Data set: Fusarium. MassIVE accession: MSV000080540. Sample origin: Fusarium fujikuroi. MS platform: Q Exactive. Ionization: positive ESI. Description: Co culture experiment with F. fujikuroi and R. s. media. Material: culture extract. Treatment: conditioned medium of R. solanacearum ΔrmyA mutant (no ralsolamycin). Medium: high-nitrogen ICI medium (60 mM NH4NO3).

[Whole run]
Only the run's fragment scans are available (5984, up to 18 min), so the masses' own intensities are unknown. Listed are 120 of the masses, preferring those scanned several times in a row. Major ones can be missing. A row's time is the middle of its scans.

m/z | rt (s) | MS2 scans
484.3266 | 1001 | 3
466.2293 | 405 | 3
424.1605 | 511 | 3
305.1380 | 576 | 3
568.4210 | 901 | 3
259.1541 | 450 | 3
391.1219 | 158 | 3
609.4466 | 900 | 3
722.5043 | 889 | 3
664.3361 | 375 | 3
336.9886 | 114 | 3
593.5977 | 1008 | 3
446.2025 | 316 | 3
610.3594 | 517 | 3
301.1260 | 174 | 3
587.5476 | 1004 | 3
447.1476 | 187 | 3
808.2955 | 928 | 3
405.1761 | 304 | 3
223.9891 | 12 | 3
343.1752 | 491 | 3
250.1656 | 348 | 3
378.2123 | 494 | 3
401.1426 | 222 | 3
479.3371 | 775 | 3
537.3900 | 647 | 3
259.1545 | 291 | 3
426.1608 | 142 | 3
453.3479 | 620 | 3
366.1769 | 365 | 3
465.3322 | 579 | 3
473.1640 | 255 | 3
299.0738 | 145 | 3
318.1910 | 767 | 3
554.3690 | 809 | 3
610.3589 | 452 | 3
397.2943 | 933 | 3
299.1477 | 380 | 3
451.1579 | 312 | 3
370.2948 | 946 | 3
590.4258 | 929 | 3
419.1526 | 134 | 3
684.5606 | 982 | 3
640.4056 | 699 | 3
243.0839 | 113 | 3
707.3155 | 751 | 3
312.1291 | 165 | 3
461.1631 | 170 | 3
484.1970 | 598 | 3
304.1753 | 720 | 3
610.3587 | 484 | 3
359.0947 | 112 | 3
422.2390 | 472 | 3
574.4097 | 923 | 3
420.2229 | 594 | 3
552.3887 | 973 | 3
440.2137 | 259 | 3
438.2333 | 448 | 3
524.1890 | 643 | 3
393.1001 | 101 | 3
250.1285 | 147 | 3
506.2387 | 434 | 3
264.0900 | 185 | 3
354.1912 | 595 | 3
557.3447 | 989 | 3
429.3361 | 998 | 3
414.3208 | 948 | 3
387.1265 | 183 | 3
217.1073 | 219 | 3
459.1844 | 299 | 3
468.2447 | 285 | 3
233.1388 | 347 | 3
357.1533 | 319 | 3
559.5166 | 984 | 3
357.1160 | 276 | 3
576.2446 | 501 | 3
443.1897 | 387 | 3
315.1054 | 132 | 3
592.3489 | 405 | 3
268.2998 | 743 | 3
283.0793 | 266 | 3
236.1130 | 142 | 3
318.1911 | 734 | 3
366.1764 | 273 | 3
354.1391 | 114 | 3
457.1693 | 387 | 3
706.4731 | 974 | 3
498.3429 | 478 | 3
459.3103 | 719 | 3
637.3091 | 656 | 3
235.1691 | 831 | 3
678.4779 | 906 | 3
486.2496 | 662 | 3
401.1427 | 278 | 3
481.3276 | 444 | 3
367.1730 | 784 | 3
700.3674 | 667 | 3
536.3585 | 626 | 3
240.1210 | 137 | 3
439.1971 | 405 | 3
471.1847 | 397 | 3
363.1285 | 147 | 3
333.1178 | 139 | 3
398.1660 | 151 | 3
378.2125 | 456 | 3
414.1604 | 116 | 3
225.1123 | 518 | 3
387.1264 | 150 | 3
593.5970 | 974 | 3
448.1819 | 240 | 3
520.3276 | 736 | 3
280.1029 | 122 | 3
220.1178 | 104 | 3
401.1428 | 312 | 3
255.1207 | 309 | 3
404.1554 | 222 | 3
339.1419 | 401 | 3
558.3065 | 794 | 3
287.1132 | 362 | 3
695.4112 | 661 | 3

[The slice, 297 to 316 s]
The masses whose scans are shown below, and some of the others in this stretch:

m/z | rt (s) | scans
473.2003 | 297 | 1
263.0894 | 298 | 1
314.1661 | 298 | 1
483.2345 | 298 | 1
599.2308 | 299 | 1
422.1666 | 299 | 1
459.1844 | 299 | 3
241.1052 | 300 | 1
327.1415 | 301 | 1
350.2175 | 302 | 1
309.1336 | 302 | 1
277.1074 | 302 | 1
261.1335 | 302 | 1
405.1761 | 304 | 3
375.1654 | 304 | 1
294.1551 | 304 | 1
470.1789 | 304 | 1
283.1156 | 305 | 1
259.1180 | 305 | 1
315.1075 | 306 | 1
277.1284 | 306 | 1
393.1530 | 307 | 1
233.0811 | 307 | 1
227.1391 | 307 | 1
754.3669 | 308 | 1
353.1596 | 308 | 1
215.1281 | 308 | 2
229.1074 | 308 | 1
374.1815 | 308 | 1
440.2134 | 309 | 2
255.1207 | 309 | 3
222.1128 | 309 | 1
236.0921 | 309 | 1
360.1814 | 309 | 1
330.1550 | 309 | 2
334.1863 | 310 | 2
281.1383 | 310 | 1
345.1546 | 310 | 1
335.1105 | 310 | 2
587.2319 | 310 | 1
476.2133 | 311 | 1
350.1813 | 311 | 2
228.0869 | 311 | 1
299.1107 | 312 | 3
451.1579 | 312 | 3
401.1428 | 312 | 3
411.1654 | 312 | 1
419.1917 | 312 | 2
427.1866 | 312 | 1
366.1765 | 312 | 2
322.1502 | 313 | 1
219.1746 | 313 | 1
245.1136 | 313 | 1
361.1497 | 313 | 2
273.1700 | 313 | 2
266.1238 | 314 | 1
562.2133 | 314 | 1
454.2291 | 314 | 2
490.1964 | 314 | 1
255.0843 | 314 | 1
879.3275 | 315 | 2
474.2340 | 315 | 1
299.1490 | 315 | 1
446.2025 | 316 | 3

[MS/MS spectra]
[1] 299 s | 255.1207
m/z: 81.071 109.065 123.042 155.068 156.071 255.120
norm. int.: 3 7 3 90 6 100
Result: Best ion formula, uncertain: C11H20NaO5+. Another ion of the same compound would help confirm this. Confidence 0.68.
Assigned peaks: 109.065 C7H9O+; 155.068 C6H12NaO3+; 255.120 C11H20NaO5+ precursor

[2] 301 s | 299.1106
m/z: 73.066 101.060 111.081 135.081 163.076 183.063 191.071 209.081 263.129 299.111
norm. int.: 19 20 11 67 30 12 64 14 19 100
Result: Low-mass fragments fit 101.060 C5H9O2+, 73.066 C4H9O+. No confident formula. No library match.

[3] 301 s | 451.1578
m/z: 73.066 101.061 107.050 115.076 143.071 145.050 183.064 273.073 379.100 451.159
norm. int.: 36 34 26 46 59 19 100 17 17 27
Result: Low-mass fragments fit 101.061 C5H9O2+, 73.066 C4H9O+. Ranked ion formulas (unconfirmed): C20H28NaO10+, score 0.15. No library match.

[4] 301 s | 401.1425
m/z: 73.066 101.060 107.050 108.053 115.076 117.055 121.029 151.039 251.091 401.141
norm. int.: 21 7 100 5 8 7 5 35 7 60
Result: Low-mass fragments fit 117.055 C5H9O3+, 107.050 C7H7O+, 101.060 C5H9O2+, 73.066 C4H9O+. Ranked ion formulas (unconfirmed): C16H26NaO10+, score 0.27; C22H25O5S+, score 0.14. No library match.

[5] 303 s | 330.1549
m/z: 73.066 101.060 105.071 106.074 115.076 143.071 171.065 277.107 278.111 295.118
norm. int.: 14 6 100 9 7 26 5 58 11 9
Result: Best ion formula, uncertain: C15H24NO7+. Confidence 0.56.
Assigned peaks: 73.066 C4H9O+; 101.060 C5H9O2+; 105.071 C8H9+; 115.076 C6H11O2+; 171.065 C8H11O4+; 277.107 C15H17O5+ (2 H2O + NH3 lost); 295.118 C15H19O6+ (H2O + NH3 lost)

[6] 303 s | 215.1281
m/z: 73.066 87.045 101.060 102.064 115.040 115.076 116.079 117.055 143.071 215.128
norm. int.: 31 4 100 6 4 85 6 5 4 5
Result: Best ion formula, uncertain: C11H19O4+. Confidence 0.53.
Assigned peaks: 73.066 C4H9O+; 87.045 C4H7O2+; 101.060 C5H9O2+; 115.040 C5H7O3+; 115.076 C6H11O2+; 117.055 C5H9O3+ (C6H10O lost); 215.128 C11H19O4+ precursor

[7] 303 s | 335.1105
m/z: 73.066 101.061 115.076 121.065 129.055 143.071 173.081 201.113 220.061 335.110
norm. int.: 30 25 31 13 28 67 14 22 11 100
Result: Low-mass fragments fit 101.061 C5H9O2+, 73.066 C4H9O+. No confident formula. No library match.

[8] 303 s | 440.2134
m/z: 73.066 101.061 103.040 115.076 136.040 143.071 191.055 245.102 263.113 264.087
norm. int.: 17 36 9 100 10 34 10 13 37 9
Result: Low-mass fragments fit 103.040 C4H7O3+, 101.061 C5H9O2+, 73.066 C4H9O+. Ranked ion formulas (unconfirmed): C18H34NO11+, score 0.47. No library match.

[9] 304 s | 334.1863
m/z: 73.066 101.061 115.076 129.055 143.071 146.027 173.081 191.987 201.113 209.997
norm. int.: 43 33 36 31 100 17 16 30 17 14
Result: Best ion formula, uncertain: C15H28NO7+. Confidence 0.64.
Assigned peaks: 73.066 C4H9O+; 101.061 C5H9O2+; 115.076 C6H11O2+; 129.055 C6H9O3+; 173.081 C8H13O4+; 201.113 C10H17O4+

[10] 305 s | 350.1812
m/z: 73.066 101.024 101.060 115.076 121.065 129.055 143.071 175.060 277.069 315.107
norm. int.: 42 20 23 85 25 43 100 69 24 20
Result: Best ion formula, uncertain: C15H28NO8+. Confidence 0.75.
Assigned peaks: 73.066 C4H9O+; 101.024 C4H5O3+; 101.060 C5H9O2+; 115.076 C6H11O2+; 121.065 C8H9O+; 129.055 C6H9O3+; 175.060 C7H11O5+

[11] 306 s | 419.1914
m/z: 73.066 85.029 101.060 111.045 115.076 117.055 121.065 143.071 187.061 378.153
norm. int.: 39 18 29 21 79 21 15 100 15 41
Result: Ranked ion formulas (unconfirmed): C19H31O10+, score 0.74; C20H27N4O6+, score 0.11. Top candidate: [M+H]+ of C19H30O10. If C19H31O10+: assigned product ions: 187.061 C8H11O5+, 121.065 C8H9O+, 117.055 C5H9O3+, 115.076 C6H11O2+, 111.045 C6H7O2+, 101.060 C5H9O2+, 85.029 C4H5O2+, 73.066 C4H9O+. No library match.

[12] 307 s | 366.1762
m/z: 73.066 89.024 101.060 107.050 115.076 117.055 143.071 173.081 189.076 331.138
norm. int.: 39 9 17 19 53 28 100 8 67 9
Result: Low-mass fragments fit 117.055 C5H9O3+, 101.060 C5H9O2+, 89.024 C3H5O3+, 73.066 C4H9O+. No confident formula. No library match.

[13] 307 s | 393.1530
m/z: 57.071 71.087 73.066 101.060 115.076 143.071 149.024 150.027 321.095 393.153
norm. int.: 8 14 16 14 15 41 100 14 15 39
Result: Low-mass fragments fit 101.060 C5H9O2+, 73.066 C4H9O+, 71.087 C5H11+, 57.071 C4H9+. No confident formula. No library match.

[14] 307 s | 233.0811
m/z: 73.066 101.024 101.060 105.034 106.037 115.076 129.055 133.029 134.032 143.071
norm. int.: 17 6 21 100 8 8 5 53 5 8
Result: C13H13O4+; most likely C13H12O4 as [M+H]+. No structure assigned. Confidence 0.76.
Assigned peaks: 101.024 C4H5O3+; 101.060 C5H9O2+; 105.034 C7H5O+; 129.055 C6H9O3+; 133.029 C8H5O2+

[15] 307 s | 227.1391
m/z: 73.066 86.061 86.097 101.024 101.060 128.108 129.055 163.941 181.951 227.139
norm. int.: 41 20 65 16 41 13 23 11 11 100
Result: C11H19N2O3+; most likely C11H18N2O3 as [M+H]+. No structure assigned. Confidence 0.79.
Assigned peaks: 73.066 C4H9O+; 86.061 C4H8NO+; 86.097 C5H12N+; 101.024 C4H5O3+; 101.060 C5H9O2+; 128.108 C7H14NO+ (C4H5NO2 lost); 129.055 C6H9O3+ (C5H10N2 lost); 227.139 C11H19N2O3+ precursor

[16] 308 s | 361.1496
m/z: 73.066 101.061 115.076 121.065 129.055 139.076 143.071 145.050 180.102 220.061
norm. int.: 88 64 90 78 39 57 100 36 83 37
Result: Low-mass fragments fit 101.061 C5H9O2+, 73.066 C4H9O+. Ranked ion formulas (unconfirmed): C17H21N4O5+, score 0.08. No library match.

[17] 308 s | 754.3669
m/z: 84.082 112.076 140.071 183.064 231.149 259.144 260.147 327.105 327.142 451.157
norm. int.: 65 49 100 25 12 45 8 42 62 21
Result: Low-mass fragments fit 84.082 C5H10N+. Commonly read as 84.082 (lysine or pipecolate immonium), though other structures fit. No confident formula. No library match.

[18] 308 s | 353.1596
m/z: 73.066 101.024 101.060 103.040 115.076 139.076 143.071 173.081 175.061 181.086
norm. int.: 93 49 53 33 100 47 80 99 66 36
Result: Ranked ion formulas (unconfirmed): C18H25O7+, score 0.74. Top candidate: [M+H]+ of C18H24O7. If C18H25O7+: fragment formulas: 181.086 C10H13O3+, 175.061 C7H11O5+, 173.081 C8H13O4+, 139.076 C8H11O2+, 115.076 C6H11O2+, 103.040 C4H7O3+, 101.060 C5H9O2+, 101.024 C4H5O3+, 73.066 C4H9O+. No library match.

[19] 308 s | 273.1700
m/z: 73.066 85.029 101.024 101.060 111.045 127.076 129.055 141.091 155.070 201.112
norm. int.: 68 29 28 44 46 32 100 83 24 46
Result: Low-mass fragments fit 101.060 C5H9O2+, 101.024 C4H5O3+, 85.029 C4H5O2+, 73.066 C4H9O+. No confident formula. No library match.

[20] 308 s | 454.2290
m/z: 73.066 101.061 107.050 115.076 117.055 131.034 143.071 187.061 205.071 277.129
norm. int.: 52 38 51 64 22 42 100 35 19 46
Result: Best ion formula, uncertain: C19H36NO11+. Confidence 0.56.
Assigned peaks: 73.066 C4H9O+; 101.061 C5H9O2+; 107.050 C7H7O+; 115.076 C6H11O2+; 117.055 C5H9O3+; 131.034 C5H7O4+; 187.061 C8H11O5+; 205.071 C8H13O6+; 277.129 C12H21O7+

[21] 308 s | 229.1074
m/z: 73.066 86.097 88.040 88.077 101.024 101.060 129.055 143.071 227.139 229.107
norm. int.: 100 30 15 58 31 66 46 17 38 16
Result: Low-mass fragments fit 101.060 C5H9O2+, 101.024 C4H5O3+, 88.077 C4H10NO+, 86.097 C5H12N+, 73.066 C4H9O+. Commonly read as 86.097 (leucine or isoleucine immonium), though other structures fit. No confident formula. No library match.

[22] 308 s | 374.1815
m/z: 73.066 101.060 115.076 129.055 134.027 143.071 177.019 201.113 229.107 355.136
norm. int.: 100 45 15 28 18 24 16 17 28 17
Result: Ranked ion formulas (unconfirmed): C17H28NO8+, score 0.57. If C17H28NO8+: fragments: 229.107 C11H17O5+, 201.113 C10H17O4+, 177.019 C9H5O4+, 129.055 C6H9O3+, 115.076 C6H11O2+, 101.060 C5H9O2+, 73.066 C4H9O+. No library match.

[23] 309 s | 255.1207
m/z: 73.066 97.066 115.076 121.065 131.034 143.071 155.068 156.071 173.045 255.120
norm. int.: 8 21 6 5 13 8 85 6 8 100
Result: Low-mass fragments fit 97.066 C6H9O+, 73.066 C4H9O+. No confident formula. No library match.

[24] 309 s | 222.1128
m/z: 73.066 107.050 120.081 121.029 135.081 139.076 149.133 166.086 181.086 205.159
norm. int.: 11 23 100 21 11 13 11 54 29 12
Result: C12H16NO3+; most likely C12H15NO3 as [M+H]+. No structure assigned. Confidence 0.85.
Assigned peaks: 73.066 C4H9O+; 107.050 C7H7O+; 120.081 C8H10N+; 121.029 C7H5O2+; 135.081 C9H11O+ (C3H5NO2 lost); 139.076 C8H11O2+ (C4H5NO lost); 166.086 C9H12NO2+ (C3H4O lost); 181.086 C10H13O3+ (C2H3N lost)

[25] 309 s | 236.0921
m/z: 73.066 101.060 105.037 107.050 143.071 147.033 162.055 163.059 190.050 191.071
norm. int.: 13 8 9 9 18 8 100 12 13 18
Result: Best ion formula, uncertain: C12H14NO4+. The call may need more than this one scan. Confidence 0.73.
Assigned peaks: 73.066 C4H9O+; 101.060 C5H9O2+; 107.050 C7H7O+; 162.055 C9H8NO2+ (C3H6O2 lost); 190.050 C10H8NO3+ (C2H6O lost); 191.071 C11H11O3+ (CH3NO lost)

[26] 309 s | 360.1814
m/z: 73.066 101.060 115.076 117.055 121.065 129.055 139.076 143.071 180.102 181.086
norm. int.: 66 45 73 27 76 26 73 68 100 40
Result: Best ion formula, uncertain: C20H26NO5+. Confidence 0.72.
Assigned peaks: 73.066 C4H9O+; 101.060 C5H9O2+; 115.076 C6H11O2+; 117.055 C5H9O3+; 121.065 C8H9O+; 129.055 C6H9O3+; 139.076 C8H11O2+; 180.102 C10H14NO2+; 181.086 C10H13O3+

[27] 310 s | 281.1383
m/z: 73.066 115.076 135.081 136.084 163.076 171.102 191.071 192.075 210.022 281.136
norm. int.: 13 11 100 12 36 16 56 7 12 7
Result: C15H21O5+; most likely C15H20O5 as [M+H]+. No structure assigned. Confidence 0.77.
Assigned peaks: 73.066 C4H9O+; 115.076 C6H11O2+; 135.081 C9H11O+; 163.076 C10H11O2+; 171.102 C9H15O3+; 191.071 C11H11O3+ (C4H10O2 lost)

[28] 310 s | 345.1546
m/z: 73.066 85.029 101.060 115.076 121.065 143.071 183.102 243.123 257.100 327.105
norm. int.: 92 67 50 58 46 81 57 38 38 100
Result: Losses from the precursor: C6H10O5 to 183.102. Low-mass fragments fit 101.060 C5H9O2+, 85.029 C4H5O2+, 73.066 C4H9O+. No confident formula. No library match.

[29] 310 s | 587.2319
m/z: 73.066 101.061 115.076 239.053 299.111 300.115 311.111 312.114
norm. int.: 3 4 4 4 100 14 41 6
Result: Ranked ion formulas (unconfirmed): C25H40NaO14+, score 0.33. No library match.

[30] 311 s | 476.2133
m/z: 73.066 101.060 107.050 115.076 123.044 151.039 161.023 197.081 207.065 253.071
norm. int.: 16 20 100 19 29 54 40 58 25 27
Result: Best ion formula, uncertain: C21H34NO11+. Confidence 0.53.
Assigned peaks: 73.066 C4H9O+; 101.060 C5H9O2+; 107.050 C7H7O+; 115.076 C6H11O2+; 123.044 C7H7O2+; 151.039 C8H7O3+; 161.023 C9H5O3+; 197.081 C10H13O4+; 207.065 C11H11O4+; 253.071 C12H13O6+

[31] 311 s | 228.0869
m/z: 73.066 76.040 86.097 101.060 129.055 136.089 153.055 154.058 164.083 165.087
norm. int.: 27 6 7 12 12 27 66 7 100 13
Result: Best ion formula, uncertain: C10H14NO5+. Another ion of the same compound would help confirm this. Confidence 0.70.
Assigned peaks: 73.066 C4H9O+; 76.040 C2H6NO2+; 101.060 C5H9O2+; 129.055 C6H9O3+ (C4H5NO2 lost); 136.089 C9H12O+•; 153.055 C8H9O3+ (C2H5NO2 lost)

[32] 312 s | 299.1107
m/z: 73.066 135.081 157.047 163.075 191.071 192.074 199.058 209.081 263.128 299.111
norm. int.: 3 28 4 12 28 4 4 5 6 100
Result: C12H20NaO7+; most likely C12H20O7 as [M+Na]+. No structure assigned. Another ion of the same compound would help confirm this. Confidence 0.74.
Assigned peaks: 73.066 C4H9O+; 135.081 C9H11O+; 157.047 C5H10NaO4+; 163.075 C10H11O2+; 191.071 C11H11O3+; 199.058 C7H12NaO5+; 209.081 C11H13O4+; 299.111 C12H20NaO7+ precursor

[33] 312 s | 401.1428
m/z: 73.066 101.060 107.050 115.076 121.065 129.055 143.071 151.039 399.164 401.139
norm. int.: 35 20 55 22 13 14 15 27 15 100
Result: Low-mass fragments fit 101.060 C5H9O2+, 73.066 C4H9O+. No confident formula. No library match.

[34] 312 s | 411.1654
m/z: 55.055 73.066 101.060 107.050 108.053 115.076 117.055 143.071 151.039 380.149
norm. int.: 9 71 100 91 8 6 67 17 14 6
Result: Ranked ion formulas (unconfirmed): C20H27O9+, score 0.63; C21H23N4O5+, score 0.15. Top candidate: [M+H]+ of C20H26O9. If C20H27O9+: assigned ions: 151.039 C8H7O3+, 117.055 C5H9O3+, 115.076 C6H11O2+, 107.050 C7H7O+, 101.060 C5H9O2+, 73.066 C4H9O+, 55.055 C4H7+. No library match.

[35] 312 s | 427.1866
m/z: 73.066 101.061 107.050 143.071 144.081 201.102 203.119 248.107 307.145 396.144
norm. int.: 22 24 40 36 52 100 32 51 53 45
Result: Low-mass fragments fit 144.081 C10H10N+, 101.061 C5H9O2+, 73.066 C4H9O+. No confident formula. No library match.

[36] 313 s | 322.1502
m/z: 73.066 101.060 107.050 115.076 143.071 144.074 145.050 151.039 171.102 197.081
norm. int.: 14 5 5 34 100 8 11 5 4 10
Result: Best ion formula, uncertain: C13H24NO8+. Confidence 0.55.
Assigned peaks: 73.066 C4H9O+; 101.060 C5H9O2+; 107.050 C7H7O+; 115.076 C6H11O2+; 145.050 C6H9O4+; 151.039 C8H7O3+; 171.102 C9H15O3+; 197.081 C10H13O4+

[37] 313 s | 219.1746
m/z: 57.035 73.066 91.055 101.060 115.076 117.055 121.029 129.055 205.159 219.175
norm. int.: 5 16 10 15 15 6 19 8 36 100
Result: Best ion formula, uncertain: C15H23O+. A better scan would help confirm this. Confidence 0.81.
Assigned peaks: 57.035 C3H5O+; 73.066 C4H9O+; 91.055 C7H7+; 205.159 C14H21O+ (CH2 lost); 219.175 C15H23O+ precursor

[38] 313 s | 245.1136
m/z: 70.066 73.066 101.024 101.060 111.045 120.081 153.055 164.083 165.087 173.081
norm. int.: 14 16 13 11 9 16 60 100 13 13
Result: Low-mass fragments fit 101.060 C5H9O2+, 101.024 C4H5O3+, 73.066 C4H9O+, 70.066 C4H8N+. No confident formula. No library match.

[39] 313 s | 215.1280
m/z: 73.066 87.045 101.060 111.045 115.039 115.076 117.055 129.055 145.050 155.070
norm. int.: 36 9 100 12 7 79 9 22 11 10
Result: Best ion formula, uncertain: C11H19O4+. Confidence 0.53.
Assigned peaks: 73.066 C4H9O+; 87.045 C4H7O2+; 101.060 C5H9O2+; 111.045 C6H7O2+; 115.039 C5H7O3+; 115.076 C6H11O2+; 117.055 C5H9O3+ (C6H10O lost); 129.055 C6H9O3+ (C5H10O lost); 145.050 C6H9O4+ (C5H10 lost); 155.070 C8H11O3+ (C3H8O lost)

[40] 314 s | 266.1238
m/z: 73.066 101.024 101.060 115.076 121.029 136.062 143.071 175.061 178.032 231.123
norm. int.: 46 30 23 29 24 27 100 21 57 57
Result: Losses from the precursor: C3H9NO2 to 175.061. Low-mass fragments fit 101.060 C5H9O2+, 101.024 C4H5O3+, 73.066 C4H9O+. No confident formula. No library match.

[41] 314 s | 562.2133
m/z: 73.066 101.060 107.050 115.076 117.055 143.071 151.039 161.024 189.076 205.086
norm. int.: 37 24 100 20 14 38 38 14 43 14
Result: Ranked ion formulas (unconfirmed): C24H36NO14+, score 0.59. Top candidate: [M+NH4]+ of C24H32O14. If C24H36NO14+: assigned product ions: 205.086 C12H13O3+, 189.076 C8H13O5+, 161.024 C9H5O3+, 151.039 C8H7O3+, 117.055 C5H9O3+, 115.076 C6H11O2+, 107.050 C7H7O+, 101.060 C5H9O2+, 73.066 C4H9O+. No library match.

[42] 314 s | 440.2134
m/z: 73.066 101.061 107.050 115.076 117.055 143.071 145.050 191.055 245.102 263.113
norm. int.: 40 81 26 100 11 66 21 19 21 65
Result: Ranked ion formulas (unconfirmed): C18H34NO11+, score 0.55. If C18H34NO11+: fragments: 263.113 C11H19O7+, 245.102 C11H17O6+, 191.055 C7H11O6+, 145.050 C6H9O4+, 117.055 C5H9O3+, 115.076 C6H11O2+, 107.050 C7H7O+, 101.061 C5H9O2+, 73.066 C4H9O+. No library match.

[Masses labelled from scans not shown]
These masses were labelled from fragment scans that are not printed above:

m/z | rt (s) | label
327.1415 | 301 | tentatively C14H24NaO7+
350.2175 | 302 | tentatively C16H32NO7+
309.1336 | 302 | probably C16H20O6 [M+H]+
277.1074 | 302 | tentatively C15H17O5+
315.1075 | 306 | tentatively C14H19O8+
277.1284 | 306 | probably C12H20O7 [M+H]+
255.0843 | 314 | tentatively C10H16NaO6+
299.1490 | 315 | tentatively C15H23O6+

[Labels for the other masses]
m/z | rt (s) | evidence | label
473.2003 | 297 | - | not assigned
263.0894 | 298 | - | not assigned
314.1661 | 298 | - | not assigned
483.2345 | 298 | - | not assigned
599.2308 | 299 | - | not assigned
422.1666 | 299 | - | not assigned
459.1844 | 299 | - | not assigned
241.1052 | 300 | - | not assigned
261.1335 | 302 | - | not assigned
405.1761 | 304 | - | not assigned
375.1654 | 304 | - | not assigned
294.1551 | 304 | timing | probably [M+NH4]+ of the molecule that gives 277.1284 (C12H20O7)
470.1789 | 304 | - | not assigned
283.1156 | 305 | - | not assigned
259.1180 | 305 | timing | probably [M+H-H2O]+ of the molecule that gives 277.1284 (C12H20O7)
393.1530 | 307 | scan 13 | not assigned
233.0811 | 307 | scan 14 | probably C13H12O4 [M+H]+
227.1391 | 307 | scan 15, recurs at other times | probably C11H18N2O3 [M+H]+ (perhaps background, or a peak's tail)
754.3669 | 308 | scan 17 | not assigned
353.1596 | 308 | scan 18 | not assigned
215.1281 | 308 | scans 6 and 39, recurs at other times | tentatively C11H19O4+ (perhaps background, or a peak's tail)
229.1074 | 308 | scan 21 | not assigned
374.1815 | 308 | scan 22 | not assigned
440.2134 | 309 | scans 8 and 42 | not assigned
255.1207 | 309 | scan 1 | tentatively C11H20NaO5+
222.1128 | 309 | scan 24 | probably C12H15NO3 [M+H]+
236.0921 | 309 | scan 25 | tentatively C12H14NO4+
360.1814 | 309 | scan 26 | tentatively C20H26NO5+
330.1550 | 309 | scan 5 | tentatively C15H24NO7+
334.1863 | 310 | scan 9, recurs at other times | tentatively C15H28NO7+ (perhaps background, or a peak's tail)
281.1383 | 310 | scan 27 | probably C15H20O5 [M+H]+
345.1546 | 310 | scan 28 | not assigned
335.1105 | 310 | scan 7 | not assigned
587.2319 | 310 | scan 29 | not assigned
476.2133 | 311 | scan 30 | tentatively C21H34NO11+
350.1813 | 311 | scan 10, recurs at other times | tentatively C15H28NO8+ (perhaps background, or a peak's tail)
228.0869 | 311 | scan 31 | tentatively C10H14NO5+
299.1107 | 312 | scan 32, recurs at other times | probably C12H20O7 [M+Na]+ (perhaps background, or a peak's tail)
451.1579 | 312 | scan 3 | not assigned
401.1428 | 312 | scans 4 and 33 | not assigned
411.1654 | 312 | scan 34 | not assigned
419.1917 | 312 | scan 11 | not assigned
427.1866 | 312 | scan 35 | not assigned
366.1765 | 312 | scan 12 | not assigned
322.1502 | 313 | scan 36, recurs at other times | tentatively C13H24NO8+ (perhaps background, or a peak's tail)
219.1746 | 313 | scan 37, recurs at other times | tentatively C15H23O+ (perhaps background, or a peak's tail)
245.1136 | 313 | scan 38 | not assigned
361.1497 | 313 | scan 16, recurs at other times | not assigned (perhaps background, or a peak's tail)
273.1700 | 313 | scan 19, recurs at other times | not assigned (perhaps background, or a peak's tail)
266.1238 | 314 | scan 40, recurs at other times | not assigned (perhaps background, or a peak's tail)
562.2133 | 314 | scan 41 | not assigned
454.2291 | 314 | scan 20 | tentatively C19H36NO11+
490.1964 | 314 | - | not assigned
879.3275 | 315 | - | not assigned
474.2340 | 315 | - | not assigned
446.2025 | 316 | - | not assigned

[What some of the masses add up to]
- At 306 s, 3 masses probably come from one molecule, C12H20O7: 277.1284 [M+H]+, 294.1551 [M+NH4]+ and 259.1180 [M+H-H2O]+.